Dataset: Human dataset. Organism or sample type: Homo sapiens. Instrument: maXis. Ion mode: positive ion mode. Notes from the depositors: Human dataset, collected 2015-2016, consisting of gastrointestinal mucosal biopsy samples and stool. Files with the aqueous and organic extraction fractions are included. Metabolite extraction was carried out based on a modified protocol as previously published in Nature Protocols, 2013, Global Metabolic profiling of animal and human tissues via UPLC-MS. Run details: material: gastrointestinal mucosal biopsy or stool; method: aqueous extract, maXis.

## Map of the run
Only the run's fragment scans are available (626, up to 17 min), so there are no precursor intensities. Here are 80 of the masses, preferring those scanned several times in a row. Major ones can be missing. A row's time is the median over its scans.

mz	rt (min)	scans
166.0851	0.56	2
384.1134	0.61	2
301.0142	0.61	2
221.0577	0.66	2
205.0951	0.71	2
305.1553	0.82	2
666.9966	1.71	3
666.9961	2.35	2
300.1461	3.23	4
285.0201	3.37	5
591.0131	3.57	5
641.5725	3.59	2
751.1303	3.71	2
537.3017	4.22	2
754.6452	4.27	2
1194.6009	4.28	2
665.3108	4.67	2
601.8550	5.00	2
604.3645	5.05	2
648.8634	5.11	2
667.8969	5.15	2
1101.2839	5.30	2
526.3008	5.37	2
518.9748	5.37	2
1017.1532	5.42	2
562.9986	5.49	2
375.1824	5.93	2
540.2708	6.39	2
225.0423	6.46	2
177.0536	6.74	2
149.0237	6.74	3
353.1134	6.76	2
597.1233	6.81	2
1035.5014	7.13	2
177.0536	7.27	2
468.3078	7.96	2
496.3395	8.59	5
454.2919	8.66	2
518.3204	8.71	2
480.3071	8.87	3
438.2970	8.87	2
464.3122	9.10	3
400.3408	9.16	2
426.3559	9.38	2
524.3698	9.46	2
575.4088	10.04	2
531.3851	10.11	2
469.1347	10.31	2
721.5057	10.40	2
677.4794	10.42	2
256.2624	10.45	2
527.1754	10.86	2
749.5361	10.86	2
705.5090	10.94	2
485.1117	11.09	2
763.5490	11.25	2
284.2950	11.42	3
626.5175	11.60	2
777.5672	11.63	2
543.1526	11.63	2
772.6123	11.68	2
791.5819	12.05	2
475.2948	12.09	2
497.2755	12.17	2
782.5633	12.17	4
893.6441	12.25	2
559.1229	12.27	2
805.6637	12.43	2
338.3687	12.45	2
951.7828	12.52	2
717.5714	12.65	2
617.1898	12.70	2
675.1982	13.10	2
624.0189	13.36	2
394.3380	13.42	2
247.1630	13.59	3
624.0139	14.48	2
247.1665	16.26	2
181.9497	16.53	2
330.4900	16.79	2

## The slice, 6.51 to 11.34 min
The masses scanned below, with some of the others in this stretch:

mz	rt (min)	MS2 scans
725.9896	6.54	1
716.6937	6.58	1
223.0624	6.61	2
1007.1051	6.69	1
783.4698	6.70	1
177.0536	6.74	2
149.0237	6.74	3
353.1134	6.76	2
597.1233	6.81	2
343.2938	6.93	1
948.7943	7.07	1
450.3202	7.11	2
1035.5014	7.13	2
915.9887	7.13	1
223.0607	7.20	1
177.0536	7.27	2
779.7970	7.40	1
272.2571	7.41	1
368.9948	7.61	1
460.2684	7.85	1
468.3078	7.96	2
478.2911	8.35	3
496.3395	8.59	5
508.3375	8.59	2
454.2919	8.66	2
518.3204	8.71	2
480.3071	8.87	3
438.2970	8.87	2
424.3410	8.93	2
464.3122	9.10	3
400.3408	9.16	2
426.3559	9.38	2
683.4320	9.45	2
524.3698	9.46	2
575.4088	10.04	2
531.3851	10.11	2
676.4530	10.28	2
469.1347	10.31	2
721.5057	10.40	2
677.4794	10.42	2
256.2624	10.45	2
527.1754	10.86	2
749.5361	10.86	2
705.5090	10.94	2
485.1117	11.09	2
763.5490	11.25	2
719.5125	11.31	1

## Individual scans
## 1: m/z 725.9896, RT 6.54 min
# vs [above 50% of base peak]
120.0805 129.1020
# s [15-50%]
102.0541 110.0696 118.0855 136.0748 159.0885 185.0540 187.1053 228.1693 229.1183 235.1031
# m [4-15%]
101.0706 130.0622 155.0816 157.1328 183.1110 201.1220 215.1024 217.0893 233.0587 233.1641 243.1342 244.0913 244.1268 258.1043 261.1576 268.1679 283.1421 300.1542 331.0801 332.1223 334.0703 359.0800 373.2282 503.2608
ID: Fragments with one fitting formula: 120.0805 C8H10N+, 118.0855 C5H12NO2+, 102.0541 C4H8NO2+, 101.0706 C4H9N2O+. Commonly read as 120.0805 (phenylalanine immonium), though other structures fit. No confident formula. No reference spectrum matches.

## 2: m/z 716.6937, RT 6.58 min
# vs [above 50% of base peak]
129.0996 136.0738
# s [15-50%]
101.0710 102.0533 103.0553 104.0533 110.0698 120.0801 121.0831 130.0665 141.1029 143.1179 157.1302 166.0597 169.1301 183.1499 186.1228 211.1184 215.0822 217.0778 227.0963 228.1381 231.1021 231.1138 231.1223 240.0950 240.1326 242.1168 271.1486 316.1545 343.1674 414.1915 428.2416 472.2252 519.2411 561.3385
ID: Fragments with one fitting formula: 141.1029 C7H13N2O+, 101.0710 C4H9N2O+. No confident formula. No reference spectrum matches.

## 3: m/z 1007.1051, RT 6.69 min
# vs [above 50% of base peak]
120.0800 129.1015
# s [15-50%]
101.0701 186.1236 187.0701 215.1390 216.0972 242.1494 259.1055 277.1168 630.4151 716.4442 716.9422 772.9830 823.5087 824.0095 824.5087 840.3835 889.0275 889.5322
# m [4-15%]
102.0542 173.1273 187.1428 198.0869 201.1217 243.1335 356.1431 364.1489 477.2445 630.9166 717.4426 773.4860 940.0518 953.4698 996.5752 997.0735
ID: Fragments with one fitting formula: 102.0542 C4H8NO2+, 101.0701 C4H9N2O+. No confident formula. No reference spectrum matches.

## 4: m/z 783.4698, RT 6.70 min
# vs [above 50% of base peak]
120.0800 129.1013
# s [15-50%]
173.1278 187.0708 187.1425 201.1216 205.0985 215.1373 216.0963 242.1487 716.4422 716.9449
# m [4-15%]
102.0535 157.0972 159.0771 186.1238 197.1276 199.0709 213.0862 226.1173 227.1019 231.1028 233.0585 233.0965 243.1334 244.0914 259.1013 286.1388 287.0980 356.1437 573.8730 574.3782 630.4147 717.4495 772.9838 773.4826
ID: Fragments with one fitting formula: 102.0535 C4H8NO2+. No confident formula. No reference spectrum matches.

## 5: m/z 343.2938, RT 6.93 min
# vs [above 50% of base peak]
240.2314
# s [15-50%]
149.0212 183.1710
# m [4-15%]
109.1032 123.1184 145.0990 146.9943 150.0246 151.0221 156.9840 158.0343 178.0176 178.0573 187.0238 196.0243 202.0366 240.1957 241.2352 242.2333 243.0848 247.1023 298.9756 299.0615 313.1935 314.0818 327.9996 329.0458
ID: Composition C19H39N2O3+; not identified further.
Peaks:
  240.2314 C15H30NO+
  240.1957 C14H26NO2+

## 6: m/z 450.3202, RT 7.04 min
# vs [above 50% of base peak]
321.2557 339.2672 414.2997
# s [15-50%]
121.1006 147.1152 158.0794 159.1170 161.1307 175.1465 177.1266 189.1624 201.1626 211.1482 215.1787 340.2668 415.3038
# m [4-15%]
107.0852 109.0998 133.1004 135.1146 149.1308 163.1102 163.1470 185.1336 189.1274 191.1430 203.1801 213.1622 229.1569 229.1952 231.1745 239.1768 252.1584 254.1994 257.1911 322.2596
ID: [M+H]+, C26H43NO5, C(NC(=O)CCC(C)C1CCC2C3C(O)CC4CC(O)CCC4(C)C3CCC12C)C(=O)O, Glycoursodeoxycholic acid [level 2] Could also be glycodeoxycholic acid (CC(CCC(=O)NCC(=O)O)C1CCC2C3CCC4CC(O)CCC4(C)C3CC(O)C12C).
Peaks:
  414.2997 C26H40NO3+
  339.2672 C24H35O+
  321.2557 C24H33+
  257.1911 C18H25O+
  252.1584 C14H22NO3+
  239.1768 C18H23+
  229.1569 C16H21O+
  215.1787 C16H23+
  213.1622 C16H21+
  211.1482 C16H19+
  203.1801 C15H23+
  201.1626 C15H21+
  191.1430 C13H19O+
  189.1624 C14H21+
  189.1274 C13H17O+
  177.1266 C12H17O+
  175.1465 C13H19+
  163.1102 C11H15O+
  161.1307 C12H17+
  159.1170 C12H15+
  158.0794 C7H12NO3+
  149.1308 C11H17+
  147.1152 C11H15+
  133.1004 C10H13+
  121.1006 C9H13+
  107.0852 C8H11+

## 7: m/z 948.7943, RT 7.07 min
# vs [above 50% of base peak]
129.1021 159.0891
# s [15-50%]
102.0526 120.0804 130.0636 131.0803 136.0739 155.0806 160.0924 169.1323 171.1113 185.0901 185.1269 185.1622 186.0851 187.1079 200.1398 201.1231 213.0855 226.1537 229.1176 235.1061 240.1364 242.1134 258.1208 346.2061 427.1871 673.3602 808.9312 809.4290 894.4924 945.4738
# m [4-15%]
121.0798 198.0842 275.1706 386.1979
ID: Fragments with one fitting formula: 131.0803 C5H11N2O2+, 120.0804 C8H10N+. Commonly read as 120.0804 (phenylalanine immonium), though other structures fit. No confident formula. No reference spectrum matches.

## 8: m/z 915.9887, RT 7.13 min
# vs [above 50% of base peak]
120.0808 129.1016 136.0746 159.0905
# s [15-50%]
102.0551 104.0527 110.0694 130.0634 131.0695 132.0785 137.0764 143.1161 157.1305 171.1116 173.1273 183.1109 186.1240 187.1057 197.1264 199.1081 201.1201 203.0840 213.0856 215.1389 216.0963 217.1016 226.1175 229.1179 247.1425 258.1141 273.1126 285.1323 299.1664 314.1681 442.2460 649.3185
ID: Fragments with one fitting formula: 120.0808 C8H10N+, 102.0551 C4H8NO2+. Commonly read as 120.0808 (phenylalanine immonium), though other structures fit. No confident formula. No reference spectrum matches.

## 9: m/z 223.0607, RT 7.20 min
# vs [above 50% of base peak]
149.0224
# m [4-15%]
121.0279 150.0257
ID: Reads as metal adduct ion.

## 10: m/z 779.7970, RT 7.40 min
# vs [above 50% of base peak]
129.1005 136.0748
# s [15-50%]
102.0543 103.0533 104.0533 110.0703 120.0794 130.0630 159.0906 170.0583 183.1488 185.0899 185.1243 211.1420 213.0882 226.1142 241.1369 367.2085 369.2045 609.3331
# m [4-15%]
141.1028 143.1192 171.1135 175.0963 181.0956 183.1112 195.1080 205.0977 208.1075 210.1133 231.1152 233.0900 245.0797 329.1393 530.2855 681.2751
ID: Fragments with one fitting formula: 141.1028 C7H13N2O+, 102.0543 C4H8NO2+. No confident formula. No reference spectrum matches.

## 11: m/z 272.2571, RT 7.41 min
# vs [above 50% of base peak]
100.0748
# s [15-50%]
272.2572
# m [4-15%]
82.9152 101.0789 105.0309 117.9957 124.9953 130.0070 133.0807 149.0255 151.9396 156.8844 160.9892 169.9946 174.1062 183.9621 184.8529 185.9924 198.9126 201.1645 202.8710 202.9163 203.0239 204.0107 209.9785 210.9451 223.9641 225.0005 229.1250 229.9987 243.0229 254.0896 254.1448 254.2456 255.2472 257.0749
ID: Composition C16H34NO2+; not identified further.
Peaks:
  272.2572 C16H34NO2+ (precursor)
  254.2456 C16H32NO+
  100.0748 C5H10NO+

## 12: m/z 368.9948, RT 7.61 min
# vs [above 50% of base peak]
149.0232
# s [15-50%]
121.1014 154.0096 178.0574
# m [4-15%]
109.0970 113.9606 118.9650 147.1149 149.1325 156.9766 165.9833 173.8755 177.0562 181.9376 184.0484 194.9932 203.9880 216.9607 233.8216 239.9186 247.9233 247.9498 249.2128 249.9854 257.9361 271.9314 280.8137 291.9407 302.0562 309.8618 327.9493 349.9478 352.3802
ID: Fragments with one fitting formula: 149.1325 C11H17+, 121.1014 C9H13+. No confident formula. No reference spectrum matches.

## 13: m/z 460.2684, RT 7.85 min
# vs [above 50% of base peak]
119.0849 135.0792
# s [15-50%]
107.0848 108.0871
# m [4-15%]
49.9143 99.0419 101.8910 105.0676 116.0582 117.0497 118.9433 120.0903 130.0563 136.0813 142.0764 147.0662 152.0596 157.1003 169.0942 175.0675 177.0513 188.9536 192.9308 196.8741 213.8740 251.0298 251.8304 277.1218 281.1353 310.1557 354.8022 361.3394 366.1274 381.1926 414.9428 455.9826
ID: Composition C26H38NO6+; not identified further.
Peaks:
  281.1353 C15H21O5+
  157.1003 C12H13+
  135.0792 C9H11O+
  119.0849 C9H11+
  107.0848 C8H11+

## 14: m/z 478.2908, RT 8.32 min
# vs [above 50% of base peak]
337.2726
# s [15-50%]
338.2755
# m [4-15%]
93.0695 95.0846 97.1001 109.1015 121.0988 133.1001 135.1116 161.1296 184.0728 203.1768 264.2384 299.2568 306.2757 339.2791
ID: Composition C23H45NO7P+; not identified further.
Peaks:
  337.2726 C21H37O3+
  306.2757 C20H36NO+
  299.2568 C18H35O3+
  184.0728 C5H15NO4P+
  133.1001 C10H13+
  109.1015 C8H13+
  97.1001 C7H13+
  95.0846 C7H11+
  93.0695 C7H9+

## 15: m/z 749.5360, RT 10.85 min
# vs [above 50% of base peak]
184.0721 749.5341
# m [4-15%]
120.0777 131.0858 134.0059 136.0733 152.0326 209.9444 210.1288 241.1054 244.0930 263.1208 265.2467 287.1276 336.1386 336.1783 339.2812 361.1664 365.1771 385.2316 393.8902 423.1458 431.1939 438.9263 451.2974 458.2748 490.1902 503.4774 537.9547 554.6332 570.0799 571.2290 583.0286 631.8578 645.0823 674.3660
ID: Fragments with one fitting formula: 131.0858 C10H11+. No confident formula. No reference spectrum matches.

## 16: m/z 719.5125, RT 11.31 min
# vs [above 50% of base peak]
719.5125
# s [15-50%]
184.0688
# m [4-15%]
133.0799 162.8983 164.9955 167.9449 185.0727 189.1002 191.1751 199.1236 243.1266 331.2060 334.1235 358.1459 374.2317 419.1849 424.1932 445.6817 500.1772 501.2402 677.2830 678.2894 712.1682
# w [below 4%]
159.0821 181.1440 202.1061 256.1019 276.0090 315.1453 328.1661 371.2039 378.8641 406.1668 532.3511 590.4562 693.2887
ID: Best ion formula, uncertain: C41H72N2O6P+.

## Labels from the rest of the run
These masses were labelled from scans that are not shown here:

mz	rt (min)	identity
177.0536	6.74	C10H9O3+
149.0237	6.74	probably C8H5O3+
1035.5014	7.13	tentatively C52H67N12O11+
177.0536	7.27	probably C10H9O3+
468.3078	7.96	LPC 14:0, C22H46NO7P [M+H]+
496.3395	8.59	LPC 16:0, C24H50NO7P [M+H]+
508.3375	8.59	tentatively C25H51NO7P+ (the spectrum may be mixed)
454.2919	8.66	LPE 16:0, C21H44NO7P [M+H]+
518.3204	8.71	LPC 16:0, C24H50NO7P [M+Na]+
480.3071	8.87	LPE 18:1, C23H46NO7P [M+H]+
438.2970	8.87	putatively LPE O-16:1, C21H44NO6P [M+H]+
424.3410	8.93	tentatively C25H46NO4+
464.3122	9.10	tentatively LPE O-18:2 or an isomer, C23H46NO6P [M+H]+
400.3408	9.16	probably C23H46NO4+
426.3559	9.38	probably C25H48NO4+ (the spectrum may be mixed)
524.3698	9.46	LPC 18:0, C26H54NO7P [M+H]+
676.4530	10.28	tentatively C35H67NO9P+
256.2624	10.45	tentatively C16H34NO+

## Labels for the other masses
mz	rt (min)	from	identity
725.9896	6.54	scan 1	unknown
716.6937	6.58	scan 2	unknown
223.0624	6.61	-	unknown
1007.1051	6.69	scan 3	unknown
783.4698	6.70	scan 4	unknown
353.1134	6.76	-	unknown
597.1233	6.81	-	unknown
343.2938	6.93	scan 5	C19H39N2O3+
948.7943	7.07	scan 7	unknown
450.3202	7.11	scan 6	putatively Glycoursodeoxycholic acid or an isomer, C26H43NO5 [M+H]+
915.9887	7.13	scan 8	unknown
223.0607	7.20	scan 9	probably a metal adduct ion
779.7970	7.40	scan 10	unknown
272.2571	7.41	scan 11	C16H34NO2+
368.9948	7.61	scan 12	unknown
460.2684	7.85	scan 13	C26H38NO6+
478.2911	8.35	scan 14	C23H45NO7P+
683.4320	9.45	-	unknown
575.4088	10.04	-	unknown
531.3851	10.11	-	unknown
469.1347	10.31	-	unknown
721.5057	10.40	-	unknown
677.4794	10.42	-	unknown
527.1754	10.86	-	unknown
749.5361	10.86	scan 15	unknown
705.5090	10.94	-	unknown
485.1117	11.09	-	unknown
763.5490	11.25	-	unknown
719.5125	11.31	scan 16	tentatively C41H72N2O6P+